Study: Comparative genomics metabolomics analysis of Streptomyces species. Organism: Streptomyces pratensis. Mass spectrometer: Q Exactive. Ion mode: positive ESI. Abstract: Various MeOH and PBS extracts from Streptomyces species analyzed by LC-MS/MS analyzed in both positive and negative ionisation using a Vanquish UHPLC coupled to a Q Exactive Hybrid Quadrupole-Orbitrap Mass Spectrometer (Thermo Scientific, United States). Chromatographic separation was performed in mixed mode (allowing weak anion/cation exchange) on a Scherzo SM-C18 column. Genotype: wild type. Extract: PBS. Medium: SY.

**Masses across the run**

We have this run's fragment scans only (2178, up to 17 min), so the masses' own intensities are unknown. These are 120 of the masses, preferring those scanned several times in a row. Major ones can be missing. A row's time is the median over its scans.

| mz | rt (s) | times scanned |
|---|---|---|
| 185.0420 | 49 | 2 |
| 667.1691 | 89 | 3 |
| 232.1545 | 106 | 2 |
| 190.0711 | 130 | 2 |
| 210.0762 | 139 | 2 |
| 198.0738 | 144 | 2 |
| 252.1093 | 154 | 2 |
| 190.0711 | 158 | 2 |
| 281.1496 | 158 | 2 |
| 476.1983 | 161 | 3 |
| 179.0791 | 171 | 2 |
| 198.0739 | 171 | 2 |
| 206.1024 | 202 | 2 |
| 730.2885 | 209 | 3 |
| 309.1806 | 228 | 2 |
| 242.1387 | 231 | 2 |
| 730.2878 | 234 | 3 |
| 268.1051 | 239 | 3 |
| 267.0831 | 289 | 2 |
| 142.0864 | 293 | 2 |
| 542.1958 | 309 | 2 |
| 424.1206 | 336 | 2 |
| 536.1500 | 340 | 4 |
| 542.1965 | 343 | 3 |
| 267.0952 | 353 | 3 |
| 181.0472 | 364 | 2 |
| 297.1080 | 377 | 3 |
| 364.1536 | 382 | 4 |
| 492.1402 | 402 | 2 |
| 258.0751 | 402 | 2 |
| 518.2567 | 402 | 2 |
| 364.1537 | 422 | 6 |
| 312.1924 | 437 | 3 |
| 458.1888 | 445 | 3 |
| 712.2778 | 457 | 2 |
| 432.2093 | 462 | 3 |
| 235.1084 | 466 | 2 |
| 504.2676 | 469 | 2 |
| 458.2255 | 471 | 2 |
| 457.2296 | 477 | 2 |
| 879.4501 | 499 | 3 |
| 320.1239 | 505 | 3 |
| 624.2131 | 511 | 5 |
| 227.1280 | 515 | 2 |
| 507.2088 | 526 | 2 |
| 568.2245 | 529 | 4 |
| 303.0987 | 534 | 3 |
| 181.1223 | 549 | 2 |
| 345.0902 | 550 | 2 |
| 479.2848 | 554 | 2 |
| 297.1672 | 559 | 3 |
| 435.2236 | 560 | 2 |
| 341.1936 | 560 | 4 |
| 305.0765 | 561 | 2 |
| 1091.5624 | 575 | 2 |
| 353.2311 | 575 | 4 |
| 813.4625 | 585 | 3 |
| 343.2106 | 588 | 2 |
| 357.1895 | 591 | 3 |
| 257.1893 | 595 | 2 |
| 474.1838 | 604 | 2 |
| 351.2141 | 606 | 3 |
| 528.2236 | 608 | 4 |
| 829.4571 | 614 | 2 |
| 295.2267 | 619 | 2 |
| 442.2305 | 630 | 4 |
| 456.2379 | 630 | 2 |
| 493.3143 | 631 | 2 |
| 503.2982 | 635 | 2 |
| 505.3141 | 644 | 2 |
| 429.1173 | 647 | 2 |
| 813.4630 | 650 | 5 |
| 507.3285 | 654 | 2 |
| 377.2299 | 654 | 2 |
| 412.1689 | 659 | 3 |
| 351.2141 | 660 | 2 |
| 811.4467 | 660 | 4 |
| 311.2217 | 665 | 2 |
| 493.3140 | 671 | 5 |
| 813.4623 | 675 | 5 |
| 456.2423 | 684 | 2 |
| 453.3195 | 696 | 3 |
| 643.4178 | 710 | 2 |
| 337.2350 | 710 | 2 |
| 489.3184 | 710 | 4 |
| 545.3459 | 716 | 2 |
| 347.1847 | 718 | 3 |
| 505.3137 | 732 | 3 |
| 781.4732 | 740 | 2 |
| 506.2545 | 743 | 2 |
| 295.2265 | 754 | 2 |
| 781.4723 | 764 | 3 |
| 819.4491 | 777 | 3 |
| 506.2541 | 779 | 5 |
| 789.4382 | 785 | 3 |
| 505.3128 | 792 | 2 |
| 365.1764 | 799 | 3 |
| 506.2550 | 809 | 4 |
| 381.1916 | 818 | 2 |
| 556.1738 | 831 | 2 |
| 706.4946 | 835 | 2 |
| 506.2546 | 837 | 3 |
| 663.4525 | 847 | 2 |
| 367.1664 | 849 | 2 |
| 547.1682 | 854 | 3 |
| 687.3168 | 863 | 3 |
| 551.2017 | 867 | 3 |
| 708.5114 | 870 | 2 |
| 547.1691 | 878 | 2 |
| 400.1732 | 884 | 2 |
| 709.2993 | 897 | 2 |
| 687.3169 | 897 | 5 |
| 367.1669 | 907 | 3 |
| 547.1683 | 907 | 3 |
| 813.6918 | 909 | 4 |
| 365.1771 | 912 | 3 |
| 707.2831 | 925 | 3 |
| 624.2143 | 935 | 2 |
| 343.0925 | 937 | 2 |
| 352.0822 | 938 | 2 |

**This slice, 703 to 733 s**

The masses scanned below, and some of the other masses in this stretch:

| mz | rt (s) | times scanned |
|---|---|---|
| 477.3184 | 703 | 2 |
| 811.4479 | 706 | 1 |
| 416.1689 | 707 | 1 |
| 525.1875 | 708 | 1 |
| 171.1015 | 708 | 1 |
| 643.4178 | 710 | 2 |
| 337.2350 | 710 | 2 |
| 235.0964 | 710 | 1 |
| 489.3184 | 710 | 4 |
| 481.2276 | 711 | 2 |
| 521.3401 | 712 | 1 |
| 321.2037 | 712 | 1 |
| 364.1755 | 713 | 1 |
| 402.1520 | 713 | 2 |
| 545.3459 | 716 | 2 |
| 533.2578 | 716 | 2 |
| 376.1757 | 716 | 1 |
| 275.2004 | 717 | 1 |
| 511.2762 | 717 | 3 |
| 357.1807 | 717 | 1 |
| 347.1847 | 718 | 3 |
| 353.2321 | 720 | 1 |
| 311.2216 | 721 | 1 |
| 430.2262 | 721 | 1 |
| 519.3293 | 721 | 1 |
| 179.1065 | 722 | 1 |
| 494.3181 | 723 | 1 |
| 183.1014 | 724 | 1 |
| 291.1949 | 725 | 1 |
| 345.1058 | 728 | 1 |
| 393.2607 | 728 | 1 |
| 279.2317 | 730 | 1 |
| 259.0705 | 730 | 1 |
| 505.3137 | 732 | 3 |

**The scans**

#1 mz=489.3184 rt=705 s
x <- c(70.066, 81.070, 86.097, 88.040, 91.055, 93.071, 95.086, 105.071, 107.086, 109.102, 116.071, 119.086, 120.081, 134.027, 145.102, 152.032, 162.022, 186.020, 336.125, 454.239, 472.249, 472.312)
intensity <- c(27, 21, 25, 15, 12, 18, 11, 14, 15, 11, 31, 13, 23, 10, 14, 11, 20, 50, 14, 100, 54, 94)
Fragments with one fitting formula: 145.102 C11H13+, 120.081 C8H10N+, 119.086 C9H11+, 116.071 C5H10NO2+, 109.102 C8H13+, 95.086 C7H11+, 91.055 C7H7+, 86.097 C5H12N+, 81.070 C6H9+. Commonly read as 120.081 (phenylalanine immonium), 86.097 (leucine or isoleucine immonium), though other structures fit. No confident formula. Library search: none.

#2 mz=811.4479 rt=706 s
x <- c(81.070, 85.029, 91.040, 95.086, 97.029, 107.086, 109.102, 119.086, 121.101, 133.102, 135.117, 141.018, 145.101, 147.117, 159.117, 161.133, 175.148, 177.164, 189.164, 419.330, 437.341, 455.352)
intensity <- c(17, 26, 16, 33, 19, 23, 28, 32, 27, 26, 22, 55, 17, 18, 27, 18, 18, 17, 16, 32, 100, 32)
Spinasaponin B, CC1(C)CCC2(C(=O)O)CCC3(C)C(=CCC4C5(C)CCC(OC6OC(C(=O)O)C(O)C(OC7OC(CO)C(O)C(O)C7O)C6O)C(C)(CO)C5CCC43C)C2C1 or a close isomer (C42H66O15, [M+H]+). Class: Prenol lipids.
Peaks:
81.070 C6H9+
85.029 C4H5O2+
91.040 C3H7O3+
95.086 C7H11+
97.029 C5H5O2+
107.086 C8H11+
109.102 C8H13+
119.086 C9H11+
121.101 C9H13+
133.102 C10H13+
135.117 C10H15+
141.018 C6H5O4+
145.101 C11H13+
147.117 C11H15+
159.117 C12H15+
161.133 C12H17+
175.148 C13H19+
177.164 C13H21+
189.164 C14H21+
437.341 C30H45O2+
455.352 C30H47O3+

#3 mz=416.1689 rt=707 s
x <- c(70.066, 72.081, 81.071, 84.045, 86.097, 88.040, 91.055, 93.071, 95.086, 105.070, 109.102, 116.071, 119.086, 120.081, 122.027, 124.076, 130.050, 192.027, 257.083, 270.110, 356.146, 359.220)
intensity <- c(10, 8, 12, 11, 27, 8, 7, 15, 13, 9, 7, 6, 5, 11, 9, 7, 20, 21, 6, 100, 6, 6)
Fragments with one fitting formula: 130.050 C5H8NO3+, 124.076 C7H10NO+, 120.081 C8H10N+, 119.086 C9H11+, 116.071 C5H10NO2+, 109.102 C8H13+, 105.070 C8H9+, 95.086 C7H11+, 93.071 C7H9+, 91.055 C7H7+, 88.040 C3H6NO2+, 86.097 C5H12N+, 84.045 C4H6NO+, 81.071 C6H9+, 72.081 C4H10N+. Commonly read as 86.097 (leucine or isoleucine immonium), though other structures fit. Formula candidates: C22H26NO7+ 0.17. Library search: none.

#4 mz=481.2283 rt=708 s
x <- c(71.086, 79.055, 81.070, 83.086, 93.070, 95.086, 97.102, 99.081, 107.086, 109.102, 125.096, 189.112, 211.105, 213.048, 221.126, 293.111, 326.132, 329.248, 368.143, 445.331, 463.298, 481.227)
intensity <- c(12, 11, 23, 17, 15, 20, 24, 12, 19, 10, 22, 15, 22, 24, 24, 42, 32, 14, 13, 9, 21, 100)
Fragments with one fitting formula: 125.096 C8H13O+, 109.102 C8H13+, 107.086 C8H11+, 99.081 C6H11O+, 97.102 C7H13+, 95.086 C7H11+, 93.070 C7H9+, 83.086 C6H11+, 81.070 C6H9+, 79.055 C6H7+, 71.086 C5H11+. No confident formula. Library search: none.

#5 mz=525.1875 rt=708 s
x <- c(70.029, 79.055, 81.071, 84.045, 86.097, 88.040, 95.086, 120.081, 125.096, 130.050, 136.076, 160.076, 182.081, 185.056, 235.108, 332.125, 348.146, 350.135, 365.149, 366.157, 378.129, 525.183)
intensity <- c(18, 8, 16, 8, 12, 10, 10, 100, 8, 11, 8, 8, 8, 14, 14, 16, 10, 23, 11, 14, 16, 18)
Fragments with one fitting formula: 136.076 C8H10NO+, 130.050 C5H8NO3+, 125.096 C8H13O+, 120.081 C8H10N+, 95.086 C7H11+, 88.040 C3H6NO2+, 86.097 C5H12N+, 84.045 C4H6NO+, 81.071 C6H9+, 79.055 C6H7+, 70.029 C3H4NO+. Commonly read as 120.081 (phenylalanine immonium), though other structures fit. Formula candidates: C28H33N2O4S2+ 0.10. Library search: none.

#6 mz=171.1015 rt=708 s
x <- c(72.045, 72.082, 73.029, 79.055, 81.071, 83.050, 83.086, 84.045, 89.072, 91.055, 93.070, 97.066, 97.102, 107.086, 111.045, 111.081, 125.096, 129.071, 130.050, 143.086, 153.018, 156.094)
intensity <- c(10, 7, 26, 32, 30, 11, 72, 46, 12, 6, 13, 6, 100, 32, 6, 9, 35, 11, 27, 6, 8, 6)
Ion formula C9H15O3+; adduct and structure open.
Candidates for C9H14O3 [M+H]+, with the chance of each:
3-butyl-3-methyloxolane-2,5-dione, CCCCC1(C)CC(=O)OC1=O 0.06
4-butyloxane-2,6-dione, CCCCC1CC(=O)OC(=O)C1 0.04
something else 0.90
Peaks:
73.029 C3H5O2+ loss of C6H10O
79.055 C6H7+ loss of C3H8O3
81.071 C6H9+ loss of C3H6O3
83.050 C5H7O+ loss of C4H8O2
83.086 C6H11+ loss of C3H4O3
91.055 C7H7+
93.070 C7H9+ loss of C2H6O3
97.066 C6H9O+ loss of C3H6O2
97.102 C7H13+ loss of C2H2O3
107.086 C8H11+ loss of CH2O2 + H2O
111.045 C6H7O2+ loss of C3H8O
111.081 C7H11O+ loss of C2H4O2
125.096 C8H13O+ loss of CH2O2

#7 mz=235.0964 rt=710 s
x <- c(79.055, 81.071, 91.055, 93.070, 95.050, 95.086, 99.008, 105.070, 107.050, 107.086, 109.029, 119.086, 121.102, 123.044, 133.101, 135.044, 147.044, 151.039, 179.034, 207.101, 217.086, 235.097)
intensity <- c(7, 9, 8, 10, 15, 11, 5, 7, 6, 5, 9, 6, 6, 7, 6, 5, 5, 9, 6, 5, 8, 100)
Ion formula C13H15O4+; adduct and structure open.
Peaks:
79.055 C6H7+
81.071 C6H9+
91.055 C7H7+
93.070 C7H9+
95.050 C6H7O+
95.086 C7H11+
99.008 C4H3O3+
105.070 C8H9+
107.050 C7H7O+
107.086 C8H11+
109.029 C6H5O2+
119.086 C9H11+
121.102 C9H13+
123.044 C7H7O2+
133.101 C10H13+
135.044 C8H7O2+
147.044 C9H7O2+ loss of C4H8O2
151.039 C8H7O3+ loss of C5H8O
179.034 C9H7O4+ loss of C4H8
207.101 C12H15O3+ loss of CO
217.086 C13H13O3+ loss of H2O
235.097 C13H15O4+ (precursor)

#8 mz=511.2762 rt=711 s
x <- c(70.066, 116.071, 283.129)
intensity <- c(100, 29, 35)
Ion C24H39N4O8+, likely [M+H]+ of C24H38N4O8; structure open. A better scan would help confirm this.
Peaks:
70.066 C4H8N+
116.071 C5H10NO2+
283.129 C13H19N2O5+

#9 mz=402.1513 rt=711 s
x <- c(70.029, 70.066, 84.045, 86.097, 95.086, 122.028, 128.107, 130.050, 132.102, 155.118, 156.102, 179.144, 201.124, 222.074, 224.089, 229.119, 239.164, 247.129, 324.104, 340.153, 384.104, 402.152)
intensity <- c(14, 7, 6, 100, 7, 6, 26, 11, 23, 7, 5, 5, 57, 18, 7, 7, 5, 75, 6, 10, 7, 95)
Tentative composition C19H25NNaO7+. Another ion of the same compound would help confirm this.
Peaks:
70.029 C3H4NO+
70.066 C4H8N+
84.045 C4H6NO+
86.097 C5H12N+
95.086 C7H11+
128.107 C7H14NO+
130.050 C5H8NO3+
132.102 C6H14NO2+
156.102 C8H14NO2+
179.144 C12H19O+
222.074 C9H13NNaO4+
224.089 C9H15NNaO4+
239.164 C14H23O3+
340.153 C18H23NNaO4+ loss of CH2O3
402.152 C19H25NNaO7+ (precursor)

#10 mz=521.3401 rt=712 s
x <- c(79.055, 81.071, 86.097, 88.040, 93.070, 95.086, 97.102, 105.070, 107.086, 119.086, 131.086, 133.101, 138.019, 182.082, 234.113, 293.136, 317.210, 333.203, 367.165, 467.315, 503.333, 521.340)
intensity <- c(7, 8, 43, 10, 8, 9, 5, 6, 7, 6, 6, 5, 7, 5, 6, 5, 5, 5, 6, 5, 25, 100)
Fragments with one fitting formula: 133.101 C10H13+, 131.086 C10H11+, 119.086 C9H11+, 107.086 C8H11+, 105.070 C8H9+, 97.102 C7H13+, 95.086 C7H11+, 93.070 C7H9+, 88.040 C3H6NO2+, 86.097 C5H12N+, 81.071 C6H9+, 79.055 C6H7+. Commonly read as 86.097 (leucine or isoleucine immonium), though other structures fit. No confident formula. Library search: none.

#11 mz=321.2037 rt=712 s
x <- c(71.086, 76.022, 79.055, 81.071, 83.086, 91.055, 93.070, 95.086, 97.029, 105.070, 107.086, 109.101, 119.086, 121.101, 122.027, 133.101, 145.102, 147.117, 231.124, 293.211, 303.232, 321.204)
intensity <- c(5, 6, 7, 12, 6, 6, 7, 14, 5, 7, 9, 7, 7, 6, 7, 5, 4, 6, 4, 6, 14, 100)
Tentative composition C17H30NaO4+.
Peaks:
71.086 C5H11+
79.055 C6H7+
81.071 C6H9+
83.086 C6H11+
91.055 C7H7+
93.070 C7H9+
95.086 C7H11+
97.029 C5H5O2+
105.070 C8H9+
107.086 C8H11+
109.101 C8H13+
119.086 C9H11+
121.101 C9H13+
133.101 C10H13+
145.102 C11H13+
147.117 C11H15+
321.204 C17H30NaO4+ (precursor)

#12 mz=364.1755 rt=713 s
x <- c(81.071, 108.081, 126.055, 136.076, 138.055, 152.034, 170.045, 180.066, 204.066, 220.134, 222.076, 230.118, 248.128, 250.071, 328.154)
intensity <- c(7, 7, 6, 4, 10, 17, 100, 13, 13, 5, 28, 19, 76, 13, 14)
Ion C19H26NO6+, likely [M+H]+ of C19H25NO6; structure open.
Peaks:
81.071 C6H9+
108.081 C7H10N+
126.055 C6H8NO2+
136.076 C8H10NO+
138.055 C7H8NO2+
152.034 C7H6NO3+
170.045 C7H8NO4+
180.066 C9H10NO3+
204.066 C11H10NO3+
220.134 C13H18NO2+
222.076 C11H12NO4+
230.118 C14H16NO2+
248.128 C14H18NO3+
250.071 C12H12NO5+
328.154 C19H22NO4+ loss of 2 H2O

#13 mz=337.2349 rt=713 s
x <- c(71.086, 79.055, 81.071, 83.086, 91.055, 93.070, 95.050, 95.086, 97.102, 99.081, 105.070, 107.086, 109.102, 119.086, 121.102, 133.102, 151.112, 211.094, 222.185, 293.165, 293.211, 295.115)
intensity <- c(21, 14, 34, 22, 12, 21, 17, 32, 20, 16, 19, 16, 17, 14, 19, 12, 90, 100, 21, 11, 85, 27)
Tentative composition C18H34NaO4+. The call may need more than this one scan.
Peaks:
71.086 C5H11+
79.055 C6H7+
81.071 C6H9+
83.086 C6H11+
91.055 C7H7+
93.070 C7H9+
95.050 C6H7O+
95.086 C7H11+
97.102 C7H13+
99.081 C6H11O+
105.070 C8H9+
107.086 C8H11+
109.102 C8H13+
119.086 C9H11+
121.102 C9H13+
133.102 C10H13+
151.112 C10H15O+
211.094 C9H16NaO4+

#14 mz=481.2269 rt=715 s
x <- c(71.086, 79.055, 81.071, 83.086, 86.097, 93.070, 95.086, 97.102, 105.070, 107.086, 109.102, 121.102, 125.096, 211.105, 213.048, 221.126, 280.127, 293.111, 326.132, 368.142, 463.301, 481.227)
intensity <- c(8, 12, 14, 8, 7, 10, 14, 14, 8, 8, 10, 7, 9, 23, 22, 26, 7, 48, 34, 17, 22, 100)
Fragments with one fitting formula: 125.096 C8H13O+, 121.102 C9H13+, 109.102 C8H13+, 107.086 C8H11+, 105.070 C8H9+, 97.102 C7H13+, 95.086 C7H11+, 93.070 C7H9+, 86.097 C5H12N+, 83.086 C6H11+, 81.071 C6H9+, 79.055 C6H7+, 71.086 C5H11+. Commonly read as 86.097 (leucine or isoleucine immonium), though other structures fit. No confident formula. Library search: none.

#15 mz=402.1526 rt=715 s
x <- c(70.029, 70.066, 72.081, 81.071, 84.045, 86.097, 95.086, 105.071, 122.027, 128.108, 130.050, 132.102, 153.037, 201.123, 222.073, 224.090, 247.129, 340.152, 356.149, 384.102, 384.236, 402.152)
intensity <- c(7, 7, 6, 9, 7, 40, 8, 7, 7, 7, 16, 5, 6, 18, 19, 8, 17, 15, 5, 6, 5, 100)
Tentative composition C19H25NNaO7+. Another ion of the same compound would help confirm this.
Peaks:
70.029 C3H4NO+
70.066 C4H8N+
72.081 C4H10N+
81.071 C6H9+
84.045 C4H6NO+
86.097 C5H12N+
95.086 C7H11+
105.071 C8H9+
128.108 C7H14NO+
130.050 C5H8NO3+
132.102 C6H14NO2+
222.073 C9H13NNaO4+
224.090 C9H15NNaO4+
340.152 C18H23NNaO4+ loss of CH2O3
402.152 C19H25NNaO7+ (precursor)

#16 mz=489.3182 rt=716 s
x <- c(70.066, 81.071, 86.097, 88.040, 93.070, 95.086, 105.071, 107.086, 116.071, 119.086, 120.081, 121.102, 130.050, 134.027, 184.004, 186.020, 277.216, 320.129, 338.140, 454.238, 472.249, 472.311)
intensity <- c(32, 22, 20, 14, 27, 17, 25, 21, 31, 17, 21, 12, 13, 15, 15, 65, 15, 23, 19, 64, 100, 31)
Fragments with one fitting formula: 130.050 C5H8NO3+, 121.102 C9H13+, 120.081 C8H10N+, 119.086 C9H11+, 116.071 C5H10NO2+, 107.086 C8H11+, 105.071 C8H9+, 95.086 C7H11+, 93.070 C7H9+, 88.040 C3H6NO2+, 86.097 C5H12N+. Commonly read as 120.081 (phenylalanine immonium), 86.097 (leucine or isoleucine immonium), though other structures fit. No confident formula. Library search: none.

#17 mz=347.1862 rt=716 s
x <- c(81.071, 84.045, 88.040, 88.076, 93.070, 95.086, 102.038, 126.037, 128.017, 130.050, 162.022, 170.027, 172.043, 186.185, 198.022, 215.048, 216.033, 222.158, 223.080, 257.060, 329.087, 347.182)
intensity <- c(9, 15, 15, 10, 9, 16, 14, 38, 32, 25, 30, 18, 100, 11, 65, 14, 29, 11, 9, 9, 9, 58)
Fragments with one fitting formula: 130.050 C5H8NO3+, 95.086 C7H11+, 93.070 C7H9+, 88.076 C4H10NO+, 88.040 C3H6NO2+, 84.045 C4H6NO+, 81.071 C6H9+. Commonly read as 84.045 (glutamate or glutamine fragment), though other structures fit. No confident formula. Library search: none.

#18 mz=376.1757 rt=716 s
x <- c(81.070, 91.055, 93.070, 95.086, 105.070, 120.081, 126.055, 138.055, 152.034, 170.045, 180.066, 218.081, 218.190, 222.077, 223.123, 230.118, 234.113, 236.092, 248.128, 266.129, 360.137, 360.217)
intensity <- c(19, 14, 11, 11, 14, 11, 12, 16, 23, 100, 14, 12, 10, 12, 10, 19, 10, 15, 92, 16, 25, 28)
Tentative composition C20H26NO6+.
Peaks:
81.070 C6H9+
91.055 C7H7+
93.070 C7H9+
95.086 C7H11+
105.070 C8H9+
120.081 C8H10N+
126.055 C6H8NO2+
138.055 C7H8NO2+
152.034 C7H6NO3+
170.045 C7H8NO4+
180.066 C9H10NO3+
218.081 C12H12NO3+
222.077 C11H12NO4+
230.118 C14H16NO2+
234.113 C13H16NO3+
236.092 C12H14NO4+
248.128 C14H18NO3+

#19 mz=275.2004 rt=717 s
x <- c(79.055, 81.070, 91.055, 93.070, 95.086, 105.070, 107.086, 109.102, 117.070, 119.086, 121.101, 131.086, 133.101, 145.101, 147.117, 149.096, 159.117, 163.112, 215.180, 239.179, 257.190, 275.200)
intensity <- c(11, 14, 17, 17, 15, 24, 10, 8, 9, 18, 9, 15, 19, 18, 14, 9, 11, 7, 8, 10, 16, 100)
Neutral formula C18H28O3 ([M+H-H2O]+); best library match FA 18:4+1O, SMILES CCC=CCC1C(=O)C=CC1CCCCCCCC(=O)O. Alternative with the same formula: FA 18:4;O. Class: Fatty Acyls.
Peaks:
79.055 C6H7+
81.070 C6H9+
91.055 C7H7+
93.070 C7H9+
95.086 C7H11+
105.070 C8H9+
107.086 C8H11+
109.102 C8H13+
117.070 C9H9+
119.086 C9H11+
121.101 C9H13+
131.086 C10H11+
133.101 C10H13+
145.101 C11H13+
147.117 C11H15+
149.096 C10H13O+
159.117 C12H15+
163.112 C11H15O+
239.179 C18H23+ loss of 2 H2O
257.190 C18H25O+ loss of H2O
275.200 C18H27O2+ (precursor)

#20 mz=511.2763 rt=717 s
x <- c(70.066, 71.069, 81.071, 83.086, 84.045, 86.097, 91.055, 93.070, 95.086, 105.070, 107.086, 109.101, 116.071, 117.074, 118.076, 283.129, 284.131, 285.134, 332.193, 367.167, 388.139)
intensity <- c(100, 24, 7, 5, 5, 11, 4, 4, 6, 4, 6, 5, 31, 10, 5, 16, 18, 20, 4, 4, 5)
Ion C24H39N4O8+, likely [M+H]+ of C24H38N4O8; structure open. A better scan would help confirm this.
Peaks:
70.066 C4H8N+
81.071 C6H9+
83.086 C6H11+
84.045 C4H6NO+
86.097 C5H12N+
91.055 C7H7+
93.070 C7H9+
95.086 C7H11+
105.070 C8H9+
107.086 C8H11+
109.101 C8H13+
116.071 C5H10NO2+
283.129 C13H19N2O5+
285.134 C14H21O6+
367.167 C21H23N2O4+

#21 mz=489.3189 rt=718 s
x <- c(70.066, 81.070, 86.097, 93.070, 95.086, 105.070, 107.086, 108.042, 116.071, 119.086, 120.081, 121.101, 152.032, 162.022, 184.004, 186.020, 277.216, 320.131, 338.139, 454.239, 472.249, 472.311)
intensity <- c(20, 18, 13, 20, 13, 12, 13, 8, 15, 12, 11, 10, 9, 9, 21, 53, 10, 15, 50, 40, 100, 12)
Fragments with one fitting formula: 121.101 C9H13+, 120.081 C8H10N+, 119.086 C9H11+, 116.071 C5H10NO2+, 107.086 C8H11+, 105.070 C8H9+, 95.086 C7H11+, 93.070 C7H9+, 86.097 C5H12N+, 81.070 C6H9+. No confident formula. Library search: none.

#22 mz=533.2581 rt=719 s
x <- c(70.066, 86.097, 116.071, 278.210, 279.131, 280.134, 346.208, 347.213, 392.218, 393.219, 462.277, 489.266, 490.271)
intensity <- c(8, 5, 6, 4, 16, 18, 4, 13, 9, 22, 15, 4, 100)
Tentative composition C24H38N4NaO8+. Another ion of the same compound would help confirm this. Some main peaks are unassigned, so the spectrum may be mixed.

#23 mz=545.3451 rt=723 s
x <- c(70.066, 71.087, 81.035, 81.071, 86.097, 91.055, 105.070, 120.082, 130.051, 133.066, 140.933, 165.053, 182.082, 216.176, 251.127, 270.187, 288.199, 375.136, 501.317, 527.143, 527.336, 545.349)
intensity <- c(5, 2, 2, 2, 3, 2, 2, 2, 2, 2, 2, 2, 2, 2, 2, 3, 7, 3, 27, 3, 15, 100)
Losses from the precursor: H2O to 527.336. Fragments with one fitting formula: 130.051 C5H8NO3+, 105.070 C8H9+, 91.055 C7H7+. No confident formula. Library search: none.

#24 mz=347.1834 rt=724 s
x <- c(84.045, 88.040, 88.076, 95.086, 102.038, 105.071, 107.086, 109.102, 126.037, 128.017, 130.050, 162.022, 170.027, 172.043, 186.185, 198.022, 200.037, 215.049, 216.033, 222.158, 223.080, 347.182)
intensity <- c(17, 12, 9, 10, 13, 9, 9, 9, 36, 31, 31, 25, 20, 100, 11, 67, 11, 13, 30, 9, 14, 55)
Fragments with one fitting formula: 130.050 C5H8NO3+, 109.102 C8H13+, 107.086 C8H11+, 105.071 C8H9+, 95.086 C7H11+, 88.076 C4H10NO+, 88.040 C3H6NO2+, 84.045 C4H6NO+. Commonly read as 84.045 (glutamate or glutamine fragment), though other structures fit. No confident formula. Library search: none.

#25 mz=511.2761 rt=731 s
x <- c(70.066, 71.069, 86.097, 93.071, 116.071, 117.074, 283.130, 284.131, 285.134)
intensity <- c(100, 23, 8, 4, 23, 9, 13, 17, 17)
Ion C24H39N4O8+, likely [M+H]+ of C24H38N4O8; structure open. A better scan would help confirm this.
Peaks:
70.066 C4H8N+
86.097 C5H12N+
93.071 C7H9+
116.071 C5H10NO2+
283.130 C13H19N2O5+
285.134 C14H21O6+

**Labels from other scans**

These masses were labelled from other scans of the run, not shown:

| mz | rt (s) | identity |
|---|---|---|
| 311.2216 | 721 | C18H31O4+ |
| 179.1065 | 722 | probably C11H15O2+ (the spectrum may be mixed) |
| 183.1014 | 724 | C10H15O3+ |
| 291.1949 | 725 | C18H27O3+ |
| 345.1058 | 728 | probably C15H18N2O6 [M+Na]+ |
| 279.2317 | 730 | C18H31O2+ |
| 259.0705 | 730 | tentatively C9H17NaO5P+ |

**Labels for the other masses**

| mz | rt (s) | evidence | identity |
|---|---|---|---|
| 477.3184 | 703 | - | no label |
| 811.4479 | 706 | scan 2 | Spinasaponin B or an isomer, C42H66O15 [M+H]+ |
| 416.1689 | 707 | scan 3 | no label |
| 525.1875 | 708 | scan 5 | no label |
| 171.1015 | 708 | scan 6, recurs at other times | C9H15O3+ (perhaps background, or a peak's tail) |
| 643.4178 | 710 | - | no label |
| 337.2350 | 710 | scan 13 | tentatively C18H34NaO4+ |
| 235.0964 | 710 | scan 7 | C13H15O4+ |
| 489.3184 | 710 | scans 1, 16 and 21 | no label |
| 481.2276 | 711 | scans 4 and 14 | no label |
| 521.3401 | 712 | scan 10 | no label |
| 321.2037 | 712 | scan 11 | tentatively C17H30NaO4+ |
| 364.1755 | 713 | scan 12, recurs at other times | probably C19H25NO6 [M+H]+ (perhaps background, or a peak's tail) |
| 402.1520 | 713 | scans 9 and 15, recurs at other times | tentatively C19H25NNaO7+ (perhaps background, or a peak's tail) |
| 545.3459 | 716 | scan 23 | no label |
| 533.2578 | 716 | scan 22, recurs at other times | tentatively C24H38N4NaO8+ (the spectrum may be mixed) (perhaps background, or a peak's tail) |
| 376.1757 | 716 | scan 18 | tentatively C20H26NO6+ |
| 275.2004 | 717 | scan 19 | putatively FA 18:4+1O or an isomer, C18H28O3 [M+H-H2O]+ |
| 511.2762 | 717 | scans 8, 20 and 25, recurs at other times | probably C24H38N4O8 [M+H]+ (perhaps background, or a peak's tail) |
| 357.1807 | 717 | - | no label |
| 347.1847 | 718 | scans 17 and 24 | no label |
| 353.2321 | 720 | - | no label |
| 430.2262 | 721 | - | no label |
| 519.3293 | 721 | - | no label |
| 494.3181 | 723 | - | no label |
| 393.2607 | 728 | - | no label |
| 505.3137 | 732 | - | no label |